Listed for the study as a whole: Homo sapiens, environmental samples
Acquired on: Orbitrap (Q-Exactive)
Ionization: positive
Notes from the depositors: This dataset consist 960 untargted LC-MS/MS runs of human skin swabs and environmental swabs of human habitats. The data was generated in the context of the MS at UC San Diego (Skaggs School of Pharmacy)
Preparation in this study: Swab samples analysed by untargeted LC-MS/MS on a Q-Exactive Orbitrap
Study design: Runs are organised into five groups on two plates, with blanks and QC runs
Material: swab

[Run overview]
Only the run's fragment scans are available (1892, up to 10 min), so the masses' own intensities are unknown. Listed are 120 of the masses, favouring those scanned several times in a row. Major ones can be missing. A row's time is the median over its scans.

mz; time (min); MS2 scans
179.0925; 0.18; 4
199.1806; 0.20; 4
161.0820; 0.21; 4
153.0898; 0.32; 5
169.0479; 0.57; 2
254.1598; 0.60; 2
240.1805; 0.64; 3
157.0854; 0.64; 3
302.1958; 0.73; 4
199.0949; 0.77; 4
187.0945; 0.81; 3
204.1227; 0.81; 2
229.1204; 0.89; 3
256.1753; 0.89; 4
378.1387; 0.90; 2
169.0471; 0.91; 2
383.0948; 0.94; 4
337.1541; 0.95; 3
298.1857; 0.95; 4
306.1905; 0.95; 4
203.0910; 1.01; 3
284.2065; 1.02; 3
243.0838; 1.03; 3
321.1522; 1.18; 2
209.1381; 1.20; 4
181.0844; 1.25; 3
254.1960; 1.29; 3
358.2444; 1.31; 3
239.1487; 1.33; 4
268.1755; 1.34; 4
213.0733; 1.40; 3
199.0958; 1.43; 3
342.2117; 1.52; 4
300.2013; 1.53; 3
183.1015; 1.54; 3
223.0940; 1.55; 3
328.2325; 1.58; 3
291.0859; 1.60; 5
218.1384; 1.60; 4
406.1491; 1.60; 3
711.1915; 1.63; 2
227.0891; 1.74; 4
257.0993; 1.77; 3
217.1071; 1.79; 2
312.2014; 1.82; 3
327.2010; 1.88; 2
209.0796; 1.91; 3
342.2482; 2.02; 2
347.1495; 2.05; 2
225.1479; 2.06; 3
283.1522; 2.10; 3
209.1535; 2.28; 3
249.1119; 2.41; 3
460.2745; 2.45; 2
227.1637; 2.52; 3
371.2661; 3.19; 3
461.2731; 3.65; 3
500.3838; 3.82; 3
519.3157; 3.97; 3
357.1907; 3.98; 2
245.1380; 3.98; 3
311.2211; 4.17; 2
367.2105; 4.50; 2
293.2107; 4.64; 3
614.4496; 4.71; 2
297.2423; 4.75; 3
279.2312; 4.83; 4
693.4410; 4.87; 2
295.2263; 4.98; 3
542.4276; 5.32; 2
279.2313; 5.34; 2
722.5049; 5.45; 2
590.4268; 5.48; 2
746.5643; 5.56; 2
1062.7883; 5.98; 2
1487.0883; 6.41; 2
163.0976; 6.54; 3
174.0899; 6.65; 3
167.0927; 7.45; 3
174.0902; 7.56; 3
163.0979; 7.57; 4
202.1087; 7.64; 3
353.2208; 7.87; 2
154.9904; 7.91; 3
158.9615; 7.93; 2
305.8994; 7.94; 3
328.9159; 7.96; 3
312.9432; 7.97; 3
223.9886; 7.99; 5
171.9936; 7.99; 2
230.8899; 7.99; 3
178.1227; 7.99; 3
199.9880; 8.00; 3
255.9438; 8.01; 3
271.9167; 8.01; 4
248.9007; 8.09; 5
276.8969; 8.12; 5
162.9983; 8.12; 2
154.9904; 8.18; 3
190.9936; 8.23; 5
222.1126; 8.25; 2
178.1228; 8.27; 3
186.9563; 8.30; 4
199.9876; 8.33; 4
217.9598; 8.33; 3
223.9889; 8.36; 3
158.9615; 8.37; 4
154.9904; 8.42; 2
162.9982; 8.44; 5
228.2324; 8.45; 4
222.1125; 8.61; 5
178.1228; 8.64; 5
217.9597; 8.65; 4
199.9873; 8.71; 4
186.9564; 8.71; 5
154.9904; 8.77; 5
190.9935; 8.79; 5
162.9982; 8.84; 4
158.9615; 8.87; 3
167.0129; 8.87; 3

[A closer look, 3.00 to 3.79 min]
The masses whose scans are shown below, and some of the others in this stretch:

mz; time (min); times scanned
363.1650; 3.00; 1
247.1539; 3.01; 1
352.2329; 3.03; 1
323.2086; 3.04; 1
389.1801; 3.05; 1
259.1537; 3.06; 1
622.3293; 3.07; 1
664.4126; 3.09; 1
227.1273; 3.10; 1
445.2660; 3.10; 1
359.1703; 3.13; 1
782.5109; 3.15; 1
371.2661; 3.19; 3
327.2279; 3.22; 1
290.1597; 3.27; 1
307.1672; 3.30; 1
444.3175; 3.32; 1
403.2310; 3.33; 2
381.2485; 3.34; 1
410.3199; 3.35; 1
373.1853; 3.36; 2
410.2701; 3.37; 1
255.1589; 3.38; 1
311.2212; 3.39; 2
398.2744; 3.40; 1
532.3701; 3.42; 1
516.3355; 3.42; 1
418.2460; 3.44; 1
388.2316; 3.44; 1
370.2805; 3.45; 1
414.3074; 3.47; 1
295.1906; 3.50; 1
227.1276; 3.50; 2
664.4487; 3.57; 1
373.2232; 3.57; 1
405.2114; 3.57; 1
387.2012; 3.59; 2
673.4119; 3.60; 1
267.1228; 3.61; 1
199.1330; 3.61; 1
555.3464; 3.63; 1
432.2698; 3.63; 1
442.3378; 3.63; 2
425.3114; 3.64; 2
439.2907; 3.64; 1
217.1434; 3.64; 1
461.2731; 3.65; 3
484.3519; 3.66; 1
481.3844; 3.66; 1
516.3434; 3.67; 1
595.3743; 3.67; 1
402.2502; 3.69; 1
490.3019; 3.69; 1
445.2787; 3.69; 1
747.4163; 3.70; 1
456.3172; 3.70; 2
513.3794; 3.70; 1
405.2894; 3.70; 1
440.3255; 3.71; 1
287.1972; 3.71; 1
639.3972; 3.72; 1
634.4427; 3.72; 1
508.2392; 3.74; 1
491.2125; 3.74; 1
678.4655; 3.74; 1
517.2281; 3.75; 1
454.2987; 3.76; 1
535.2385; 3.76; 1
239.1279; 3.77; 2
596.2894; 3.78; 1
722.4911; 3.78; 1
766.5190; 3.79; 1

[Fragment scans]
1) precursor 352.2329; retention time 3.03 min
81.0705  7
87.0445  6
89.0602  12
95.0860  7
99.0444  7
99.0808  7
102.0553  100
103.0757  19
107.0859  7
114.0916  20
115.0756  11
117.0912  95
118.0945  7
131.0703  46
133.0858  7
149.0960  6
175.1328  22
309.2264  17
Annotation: Best ion formula, uncertain: C16H34NO7+. Another ion of the same compound would help confirm this. Estimated probability 0.67.
Fragment ions: 81.0705 C6H9+; 87.0445 C4H7O2+; 89.0602 C4H9O2+; 95.0860 C7H11+; 99.0444 C5H7O2+; 99.0808 C6H11O+; 102.0553 C4H8NO2+; 103.0757 C5H11O2+; 107.0859 C8H11+; 114.0916 C6H12NO+; 115.0756 C6H11O2+; 117.0912 C6H13O2+; 131.0703 C6H11O3+; 149.0960 C10H13O+; 175.1328 C9H19O3+; 309.2264 C15H33O6+ (loss of HNCO)

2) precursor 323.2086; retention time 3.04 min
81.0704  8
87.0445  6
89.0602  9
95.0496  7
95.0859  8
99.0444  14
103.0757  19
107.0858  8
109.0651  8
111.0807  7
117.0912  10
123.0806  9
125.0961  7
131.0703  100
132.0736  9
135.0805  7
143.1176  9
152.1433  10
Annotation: Small ions: 152.1433 C10H18N+, 135.0805 C9H11O+, 123.0806 C8H11O+, 117.0912 C6H13O2+, 111.0807 C7H11O+, 109.0651 C7H9O+, 107.0858 C8H11+, 103.0757 C5H11O2+, 99.0444 C5H7O2+, 95.0859 C7H11+, 95.0496 C6H7O+, 89.0602 C4H9O2+, 87.0445 C4H7O2+, 81.0704 C6H9+. Formula: undetermined. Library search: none.

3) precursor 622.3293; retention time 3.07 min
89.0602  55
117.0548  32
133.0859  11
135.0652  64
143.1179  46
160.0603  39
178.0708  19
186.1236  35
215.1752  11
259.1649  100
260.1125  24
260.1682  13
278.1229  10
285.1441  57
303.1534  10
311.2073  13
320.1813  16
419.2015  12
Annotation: Small ions: 117.0548 C5H9O3+, 89.0602 C4H9O2+. Formula: undetermined. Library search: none.

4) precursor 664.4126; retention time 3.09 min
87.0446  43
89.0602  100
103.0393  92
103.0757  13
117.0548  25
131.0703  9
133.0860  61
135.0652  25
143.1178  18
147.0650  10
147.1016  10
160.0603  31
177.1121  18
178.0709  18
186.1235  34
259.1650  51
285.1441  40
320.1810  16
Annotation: Small ions: 117.0548 C5H9O3+, 103.0757 C5H11O2+, 103.0393 C4H7O3+, 89.0602 C4H9O2+, 87.0446 C4H7O2+. Formula: undetermined. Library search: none.

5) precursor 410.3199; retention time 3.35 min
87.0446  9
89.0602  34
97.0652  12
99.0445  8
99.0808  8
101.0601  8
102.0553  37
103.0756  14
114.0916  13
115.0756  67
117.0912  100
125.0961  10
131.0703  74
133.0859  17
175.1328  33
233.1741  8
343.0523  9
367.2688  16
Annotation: Small ions: 117.0912 C6H13O2+, 115.0756 C6H11O2+, 114.0916 C6H12NO+, 103.0756 C5H11O2+, 102.0553 C4H8NO2+, 101.0601 C5H9O2+, 99.0808 C6H11O+, 99.0445 C5H7O2+, 97.0652 C6H9O+, 89.0602 C4H9O2+, 87.0446 C4H7O2+. Formula: undetermined. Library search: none.

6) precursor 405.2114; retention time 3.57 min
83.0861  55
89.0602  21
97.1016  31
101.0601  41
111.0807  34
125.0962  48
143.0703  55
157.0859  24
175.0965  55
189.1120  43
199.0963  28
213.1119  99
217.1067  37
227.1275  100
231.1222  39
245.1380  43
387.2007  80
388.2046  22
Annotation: Best ion formula, uncertain: C19H33O9+.
Fragment ions: 83.0861 C6H11+; 89.0602 C4H9O2+; 97.1016 C7H13+; 101.0601 C5H9O2+; 111.0807 C7H11O+; 125.0962 C8H13O+; 143.0703 C7H11O3+; 157.0859 C8H13O3+; 175.0965 C8H15O4+; 189.1120 C9H17O4+; 199.0963 C10H15O4+; 213.1119 C11H17O4+; 217.1067 C10H17O5+; 227.1275 C12H19O4+; 231.1222 C11H19O5+; 245.1380 C12H21O5+; 387.2007 C19H31O8+ (loss of H2O)

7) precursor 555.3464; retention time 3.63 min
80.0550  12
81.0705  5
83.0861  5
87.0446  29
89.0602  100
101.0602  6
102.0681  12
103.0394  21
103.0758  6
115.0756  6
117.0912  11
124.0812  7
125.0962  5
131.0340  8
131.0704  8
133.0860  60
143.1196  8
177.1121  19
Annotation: Best ion formula, uncertain: C26H47N6O7+. This spectrum alone may not be enough to confirm it. Estimated probability 0.63.
Fragment ions: 81.0705 C6H9+; 83.0861 C6H11+; 87.0446 C4H7O2+; 101.0602 C5H9O2+; 103.0394 C4H7O3+; 103.0758 C5H11O2+; 115.0756 C6H11O2+; 117.0912 C6H13O2+; 125.0962 C8H13O+; 131.0340 C5H7O4+; 131.0704 C6H11O3+

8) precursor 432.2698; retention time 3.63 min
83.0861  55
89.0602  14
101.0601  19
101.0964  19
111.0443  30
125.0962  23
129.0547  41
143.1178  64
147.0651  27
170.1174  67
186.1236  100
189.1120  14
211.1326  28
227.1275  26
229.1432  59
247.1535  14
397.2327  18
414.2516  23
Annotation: Precursor loses H2O + NH3 to 397.2327. Small ions: 125.0962 C8H13O+, 111.0443 C6H7O2+, 101.0964 C6H13O+, 101.0601 C5H9O2+, 89.0602 C4H9O2+, 83.0861 C6H11+. Tentative formulas, best first: C20H38N3O7+ 0.20. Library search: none.

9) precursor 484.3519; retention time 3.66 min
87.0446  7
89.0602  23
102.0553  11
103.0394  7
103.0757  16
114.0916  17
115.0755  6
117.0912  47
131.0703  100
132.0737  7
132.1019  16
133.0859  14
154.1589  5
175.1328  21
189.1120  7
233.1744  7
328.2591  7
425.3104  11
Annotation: Small ions: 154.1589 C10H20N+, 131.0703 C6H11O3+, 117.0912 C6H13O2+, 115.0755 C6H11O2+, 114.0916 C6H12NO+, 103.0757 C5H11O2+, 103.0394 C4H7O3+, 102.0553 C4H8NO2+, 89.0602 C4H9O2+, 87.0446 C4H7O2+. Formula: undetermined. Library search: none.

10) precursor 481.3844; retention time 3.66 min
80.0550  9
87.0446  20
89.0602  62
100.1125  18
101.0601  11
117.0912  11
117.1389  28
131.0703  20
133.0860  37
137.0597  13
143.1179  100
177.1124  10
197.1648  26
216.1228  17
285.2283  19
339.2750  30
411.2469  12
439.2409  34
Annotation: Small ions: 117.1389 C6H17N2+, 117.0912 C6H13O2+, 101.0601 C5H9O2+, 100.1125 C6H14N+, 89.0602 C4H9O2+, 87.0446 C4H7O2+. Formula: undetermined. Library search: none.

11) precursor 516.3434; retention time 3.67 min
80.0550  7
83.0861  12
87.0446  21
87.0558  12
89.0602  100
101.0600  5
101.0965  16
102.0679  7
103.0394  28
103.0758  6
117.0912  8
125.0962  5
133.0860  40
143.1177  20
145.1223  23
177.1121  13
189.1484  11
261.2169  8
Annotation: Small ions: 125.0962 C8H13O+, 117.0912 C6H13O2+, 103.0758 C5H11O2+, 103.0394 C4H7O3+, 101.0965 C6H13O+, 101.0600 C5H9O2+, 89.0602 C4H9O2+, 87.0558 C3H7N2O+, 87.0446 C4H7O2+, 83.0861 C6H11+. Formula: undetermined. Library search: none.

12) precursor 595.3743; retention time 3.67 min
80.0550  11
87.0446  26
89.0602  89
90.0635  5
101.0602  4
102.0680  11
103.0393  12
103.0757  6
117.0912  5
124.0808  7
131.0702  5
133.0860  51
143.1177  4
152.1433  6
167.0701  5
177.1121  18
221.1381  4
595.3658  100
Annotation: Small ions: 152.1433 C10H18N+, 117.0912 C6H13O2+, 103.0757 C5H11O2+, 103.0393 C4H7O3+, 89.0602 C4H9O2+, 87.0446 C4H7O2+. Formula: undetermined. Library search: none.

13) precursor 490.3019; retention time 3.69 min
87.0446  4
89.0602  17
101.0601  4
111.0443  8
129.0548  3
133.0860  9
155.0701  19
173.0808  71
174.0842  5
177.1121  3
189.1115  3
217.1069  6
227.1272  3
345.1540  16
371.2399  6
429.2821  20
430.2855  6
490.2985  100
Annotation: Small ions: 111.0443 C6H7O2+, 89.0602 C4H9O2+, 87.0446 C4H7O2+. Formula: undetermined. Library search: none.

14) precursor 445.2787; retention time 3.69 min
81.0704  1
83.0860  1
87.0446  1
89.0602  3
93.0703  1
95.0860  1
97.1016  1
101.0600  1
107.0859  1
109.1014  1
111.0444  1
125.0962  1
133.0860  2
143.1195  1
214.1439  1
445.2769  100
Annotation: Tentative formulas, best first: C23H41O8+ 0.79. Top candidate: [M+H]+ of C23H40O8. Assuming C23H41O8+: fragments: 125.0962 C8H13O+, 111.0444 C6H7O2+, 109.1014 C8H13+, 107.0859 C8H11+, 101.0600 C5H9O2+, 97.1016 C7H13+, 95.0860 C7H11+, 93.0703 C7H9+, 89.0602 C4H9O2+, 87.0446 C4H7O2+, 83.0860 C6H11+, 81.0704 C6H9+. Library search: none.

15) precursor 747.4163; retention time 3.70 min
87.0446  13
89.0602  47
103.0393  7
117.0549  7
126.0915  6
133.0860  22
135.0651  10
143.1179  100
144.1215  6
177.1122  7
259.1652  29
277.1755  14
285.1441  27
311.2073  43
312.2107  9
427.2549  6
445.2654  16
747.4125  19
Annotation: Small ions: 126.0915 C7H12NO+, 117.0549 C5H9O3+, 103.0393 C4H7O3+, 89.0602 C4H9O2+, 87.0446 C4H7O2+. Formula: undetermined. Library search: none.

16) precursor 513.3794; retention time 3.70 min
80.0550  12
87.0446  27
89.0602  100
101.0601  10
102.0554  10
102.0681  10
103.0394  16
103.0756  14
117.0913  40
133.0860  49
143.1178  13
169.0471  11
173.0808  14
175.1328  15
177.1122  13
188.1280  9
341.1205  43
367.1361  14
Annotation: Small ions: 117.0913 C6H13O2+, 103.0756 C5H11O2+, 103.0394 C4H7O3+, 102.0554 C4H8NO2+, 101.0601 C5H9O2+, 89.0602 C4H9O2+, 87.0446 C4H7O2+. Formula: undetermined. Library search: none.

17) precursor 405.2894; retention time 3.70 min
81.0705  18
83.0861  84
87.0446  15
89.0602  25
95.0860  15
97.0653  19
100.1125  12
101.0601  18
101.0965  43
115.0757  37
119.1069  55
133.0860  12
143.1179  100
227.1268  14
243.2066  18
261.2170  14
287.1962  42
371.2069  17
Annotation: Small ions: 119.1069 C6H15O2+, 115.0757 C6H11O2+, 101.0965 C6H13O+, 101.0601 C5H9O2+, 100.1125 C6H14N+, 97.0653 C6H9O+, 95.0860 C7H11+, 89.0602 C4H9O2+, 87.0446 C4H7O2+, 83.0861 C6H11+, 81.0705 C6H9+. Formula: undetermined. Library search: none.

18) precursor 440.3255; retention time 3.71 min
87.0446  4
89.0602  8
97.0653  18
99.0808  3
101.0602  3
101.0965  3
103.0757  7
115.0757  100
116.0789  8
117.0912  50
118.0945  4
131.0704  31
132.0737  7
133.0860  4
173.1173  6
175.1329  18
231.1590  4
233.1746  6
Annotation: Small ions: 131.0704 C6H11O3+, 117.0912 C6H13O2+, 115.0757 C6H11O2+, 103.0757 C5H11O2+, 97.0653 C6H9O+, 89.0602 C4H9O2+. Formula: undetermined. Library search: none.

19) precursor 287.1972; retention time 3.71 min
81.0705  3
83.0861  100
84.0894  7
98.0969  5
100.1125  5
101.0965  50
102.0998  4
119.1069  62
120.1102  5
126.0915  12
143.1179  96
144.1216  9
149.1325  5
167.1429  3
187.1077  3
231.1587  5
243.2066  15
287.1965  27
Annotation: Ion C14H27N2O4+, likely [M+H]+ of C14H26N2O4; structure open. Estimated probability 0.71.
Fragment ions: 83.0861 C6H11+; 98.0969 C6H12N+; 100.1125 C6H14N+; 101.0965 C6H13O+; 119.1069 C6H15O2+; 126.0915 C7H12NO+; 143.1179 C7H15N2O+; 149.1325 C11H17+; 231.1587 C12H23O4+ (loss of C2H4N2); 243.2066 C13H27N2O2+ (loss of CO2); 287.1965 C14H27N2O4+ precursor

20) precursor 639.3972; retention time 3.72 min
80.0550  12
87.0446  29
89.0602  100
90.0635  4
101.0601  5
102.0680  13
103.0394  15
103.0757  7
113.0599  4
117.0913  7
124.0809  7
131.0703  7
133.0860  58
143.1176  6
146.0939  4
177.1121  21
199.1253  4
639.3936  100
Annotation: Small ions: 117.0913 C6H13O2+, 103.0757 C5H11O2+, 103.0394 C4H7O3+, 101.0601 C5H9O2+, 89.0602 C4H9O2+, 87.0446 C4H7O2+. Formula: undetermined. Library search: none.

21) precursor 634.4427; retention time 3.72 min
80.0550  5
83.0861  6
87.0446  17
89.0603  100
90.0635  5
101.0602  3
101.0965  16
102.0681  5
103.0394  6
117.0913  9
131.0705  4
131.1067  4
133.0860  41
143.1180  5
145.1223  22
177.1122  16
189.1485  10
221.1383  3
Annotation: Tentative formulas, best first: C33H65NO8P+ 0.68. Top candidate: [M+H]+ of C33H64NO8P. Assuming C33H65NO8P+: assigned product ions: 189.1485 C10H21O3+, 145.1223 C8H17O2+, 117.0913 C6H13O2+, 103.0394 C4H7O3+, 101.0965 C6H13O+, 87.0446 C4H7O2+, 83.0861 C6H11+. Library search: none.

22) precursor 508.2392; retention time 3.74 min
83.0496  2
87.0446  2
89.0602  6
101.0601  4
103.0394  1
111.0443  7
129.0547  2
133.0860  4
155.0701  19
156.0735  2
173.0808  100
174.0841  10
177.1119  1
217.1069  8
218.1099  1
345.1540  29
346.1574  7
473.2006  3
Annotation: Ion C22H38NO12+, likely [M+NH4]+ of C22H34O12; structure open. Estimated probability 0.89. Likely class: Carboxylic acids and derivatives.
Fragment ions: 89.0602 C4H9O2+; 111.0443 C6H7O2+; 155.0701 C8H11O3+; 173.0808 C8H13O4+; 217.1069 C10H17O5+; 345.1540 C16H25O8+
Structure candidates for C22H34O12 [M+NH4]+, most likely first: O=C(O)CCCCC(=O)OCCOC(=O)CCCCC(=O)OCCOC(=O)CCCCC(=O)O (in silico): 19%; bis[2-[2-(4-oxobutanoyloxy)ethoxy]ethyl] hexanedioate, O=CCCC(=O)OCCOCCOC(=O)CCCCC(=O)OCCOCCOC(=O)CCC=O: 3%; something else: 78%

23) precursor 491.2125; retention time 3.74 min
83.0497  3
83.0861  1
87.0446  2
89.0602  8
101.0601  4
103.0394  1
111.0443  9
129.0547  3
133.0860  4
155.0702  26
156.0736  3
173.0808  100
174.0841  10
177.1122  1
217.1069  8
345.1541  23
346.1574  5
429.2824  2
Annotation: Elutes with scan 22, and the two masses fit one molecule, C22H34O12, as [M+NH4]+ there and [M+H]+ here. The ion is then C22H35O12+.
Fragment ions: 89.0602 C4H9O2+; 101.0601 C5H9O2+; 111.0443 C6H7O2+; 155.0702 C8H11O3+; 173.0808 C8H13O4+; 217.1069 C10H17O5+; 345.1541 C16H25O8+
Structure candidates for C22H34O12 [M+H]+, most likely first: O=C(O)CCCCC(=O)OCCOC(=O)CCCCC(=O)OCCOC(=O)CCCCC(=O)O (in silico): 19%; something else: 81%

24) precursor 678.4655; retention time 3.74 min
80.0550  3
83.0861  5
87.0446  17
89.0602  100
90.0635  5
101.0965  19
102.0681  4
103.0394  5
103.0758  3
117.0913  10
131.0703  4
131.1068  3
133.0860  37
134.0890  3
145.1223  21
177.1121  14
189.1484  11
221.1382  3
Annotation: Best ion formula, uncertain: C31H68NO14+. This scan alone may not settle the call. Estimated probability 0.64.
Fragment ions: 83.0861 C6H11+; 87.0446 C4H7O2+; 89.0602 C4H9O2+; 101.0965 C6H13O+; 103.0394 C4H7O3+; 117.0913 C6H13O2+; 131.0703 C6H11O3+; 145.1223 C8H17O2+; 189.1484 C10H21O3+

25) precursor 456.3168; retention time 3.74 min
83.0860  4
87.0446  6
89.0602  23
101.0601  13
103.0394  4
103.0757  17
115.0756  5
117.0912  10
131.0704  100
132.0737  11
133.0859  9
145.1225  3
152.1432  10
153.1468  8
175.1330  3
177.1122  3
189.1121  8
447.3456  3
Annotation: Ion C21H46NO9+, likely [M+NH4]+ of C21H42O9; structure open. Estimated probability 0.87. Likely class: Organooxygen compounds. This scan alone may not settle the call.
Fragment ions: 87.0446 C4H7O2+; 89.0602 C4H9O2+; 101.0601 C5H9O2+; 103.0757 C5H11O2+; 115.0756 C6H11O2+; 117.0912 C6H13O2+; 131.0704 C6H11O3+; 152.1432 C10H18N+; 189.1121 C9H17O4+
Structure candidates for C21H42O9 [M+NH4]+, most likely first: CC(O)COC(C)COC(C)COC(C)COC(C)COC(C)COC(C)C(=O)O (in silico): 15%; CC(O)COC(C)COC(C)COC(C)COC(C)COC(C)COCCC(=O)O: 6%; something else: 79%

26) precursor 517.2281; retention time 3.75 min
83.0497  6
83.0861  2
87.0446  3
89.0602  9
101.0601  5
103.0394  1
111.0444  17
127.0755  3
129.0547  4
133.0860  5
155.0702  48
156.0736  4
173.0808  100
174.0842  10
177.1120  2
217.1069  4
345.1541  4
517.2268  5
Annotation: Ion C24H37O12+, likely [M+H]+ of C24H36O12; structure open. Estimated probability 0.81. Likely class: Carboxylic acids and derivatives.
Fragment ions: 83.0497 C5H7O+; 89.0602 C4H9O2+; 101.0601 C5H9O2+; 111.0444 C6H7O2+; 129.0547 C6H9O3+; 155.0702 C8H11O3+; 173.0808 C8H13O4+; 217.1069 C10H17O5+; 517.2268 C24H37O12+ precursor
Structure candidates for C24H36O12 [M+H]+, most likely first: O=C1CCCCC(=O)OCCOC(=O)CCCCC(=O)OCCOC(=O)CCCCC(=O)OCCO1 (in silico): 20%; something else: 80%

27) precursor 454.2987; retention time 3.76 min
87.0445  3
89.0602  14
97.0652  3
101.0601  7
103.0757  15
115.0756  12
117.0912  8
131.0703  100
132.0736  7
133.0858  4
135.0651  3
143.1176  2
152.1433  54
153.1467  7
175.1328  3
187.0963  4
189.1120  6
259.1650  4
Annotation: Best ion formula, uncertain: C21H44NO9+. Estimated probability 0.54.
Fragment ions: 89.0602 C4H9O2+; 101.0601 C5H9O2+; 103.0757 C5H11O2+; 115.0756 C6H11O2+; 117.0912 C6H13O2+; 131.0703 C6H11O3+; 152.1433 C10H18N+; 187.0963 C9H15O4+; 189.1120 C9H17O4+

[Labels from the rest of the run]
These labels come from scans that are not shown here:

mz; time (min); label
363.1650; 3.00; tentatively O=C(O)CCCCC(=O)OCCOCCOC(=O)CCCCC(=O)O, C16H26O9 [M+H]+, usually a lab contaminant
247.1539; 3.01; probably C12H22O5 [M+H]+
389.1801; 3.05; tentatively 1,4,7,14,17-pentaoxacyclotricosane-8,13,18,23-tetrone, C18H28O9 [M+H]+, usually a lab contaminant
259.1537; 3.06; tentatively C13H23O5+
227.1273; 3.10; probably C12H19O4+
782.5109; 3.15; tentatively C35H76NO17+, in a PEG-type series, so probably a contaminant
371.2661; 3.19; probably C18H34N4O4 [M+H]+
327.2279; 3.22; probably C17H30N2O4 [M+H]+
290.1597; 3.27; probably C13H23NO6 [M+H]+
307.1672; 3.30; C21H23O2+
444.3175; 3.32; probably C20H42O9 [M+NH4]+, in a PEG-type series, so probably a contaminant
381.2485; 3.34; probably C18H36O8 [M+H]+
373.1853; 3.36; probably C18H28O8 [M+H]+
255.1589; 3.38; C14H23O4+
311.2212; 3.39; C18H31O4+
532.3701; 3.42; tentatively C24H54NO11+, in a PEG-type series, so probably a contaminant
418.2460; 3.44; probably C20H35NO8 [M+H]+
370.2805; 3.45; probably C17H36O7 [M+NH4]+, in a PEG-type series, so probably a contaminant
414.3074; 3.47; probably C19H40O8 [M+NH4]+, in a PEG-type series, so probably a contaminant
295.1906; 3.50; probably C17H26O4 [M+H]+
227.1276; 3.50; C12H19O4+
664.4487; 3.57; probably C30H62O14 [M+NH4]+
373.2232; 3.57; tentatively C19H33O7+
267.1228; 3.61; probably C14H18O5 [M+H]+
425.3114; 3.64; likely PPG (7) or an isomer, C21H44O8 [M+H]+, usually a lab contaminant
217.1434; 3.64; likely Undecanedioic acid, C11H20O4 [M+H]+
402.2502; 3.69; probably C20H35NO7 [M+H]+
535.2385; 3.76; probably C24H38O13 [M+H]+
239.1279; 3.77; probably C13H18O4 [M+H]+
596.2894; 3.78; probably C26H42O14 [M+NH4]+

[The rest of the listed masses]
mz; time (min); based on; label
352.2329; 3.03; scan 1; tentatively C16H34NO7+
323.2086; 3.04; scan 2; unknown
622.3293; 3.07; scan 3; unknown
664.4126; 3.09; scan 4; unknown
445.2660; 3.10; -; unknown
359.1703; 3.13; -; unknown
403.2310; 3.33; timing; probably [M+Na]+ of the molecule that gives 381.2485 (C18H36O8)
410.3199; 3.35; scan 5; unknown
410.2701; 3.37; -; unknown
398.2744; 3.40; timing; probably [M+NH4]+ of the molecule that gives 381.2485 (C18H36O8)
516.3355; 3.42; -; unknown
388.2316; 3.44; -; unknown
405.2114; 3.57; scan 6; tentatively C19H33O9+
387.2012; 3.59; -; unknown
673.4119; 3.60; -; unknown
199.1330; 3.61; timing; probably [M+H-H2O]+ of the molecule that gives 217.1434 (likely Undecanedioic acid)
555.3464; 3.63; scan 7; tentatively C26H47N6O7+
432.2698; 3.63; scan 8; unknown
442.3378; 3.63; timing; probably [M+NH4]+ of the molecule that gives 425.3114 (likely PPG (7) or an isomer), usually a lab contaminant
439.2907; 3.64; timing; probably [M+H]+ of the molecule that gives 456.3172 (C21H42O9)
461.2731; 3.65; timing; probably [M+Na]+ of the molecule that gives 456.3172 (C21H42O9)
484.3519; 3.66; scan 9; unknown
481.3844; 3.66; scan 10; unknown
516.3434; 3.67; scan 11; unknown
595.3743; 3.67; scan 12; unknown
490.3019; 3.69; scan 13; unknown
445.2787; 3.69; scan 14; unknown
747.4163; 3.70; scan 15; unknown
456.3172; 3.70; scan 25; probably C21H42O9 [M+NH4]+
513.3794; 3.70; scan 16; unknown
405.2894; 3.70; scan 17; unknown
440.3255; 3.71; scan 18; unknown
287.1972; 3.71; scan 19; probably C14H26N2O4 [M+H]+
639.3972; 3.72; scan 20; unknown
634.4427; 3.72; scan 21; unknown
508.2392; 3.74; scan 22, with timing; probably [M+NH4]+ of the molecule that gives 491.2125 (C22H34O12)
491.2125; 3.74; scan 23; probably C22H34O12 [M+H]+
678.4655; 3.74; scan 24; tentatively C31H68NO14+
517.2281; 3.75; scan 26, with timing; probably [M+H-H2O]+ of the molecule that gives 535.2385 (C24H38O13)
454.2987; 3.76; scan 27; tentatively C21H44NO9+
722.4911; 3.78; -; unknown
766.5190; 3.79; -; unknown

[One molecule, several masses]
- At 3.34 min, 3 masses probably come from one molecule, C18H36O8: 381.2485 [M+H]+, 403.2310 [M+Na]+ and 398.2744 [M+NH4]+.
- At 3.64 min, 2 masses probably come from one molecule, likely PPG (7) or an isomer (C21H44O8), usually a lab contaminant: 425.3114 [M+H]+ and 442.3378 [M+NH4]+.
- At 3.64 min, 2 masses probably come from one molecule, likely Undecanedioic acid (C11H20O4): 217.1434 [M+H]+ and 199.1330 [M+H-H2O]+.
- At 3.70 min, 3 masses probably come from one molecule, C21H42O9: 456.3172 [M+NH4]+, 439.2907 [M+H]+ and 461.2731 [M+Na]+.
- At 3.74 min, 2 masses probably come from one molecule, C22H34O12: 491.2125 [M+H]+ and 508.2392 [M+NH4]+.
- At 3.76 min, 2 masses probably come from one molecule, C24H38O13: 535.2385 [M+H]+ and 517.2281 [M+H-H2O]+.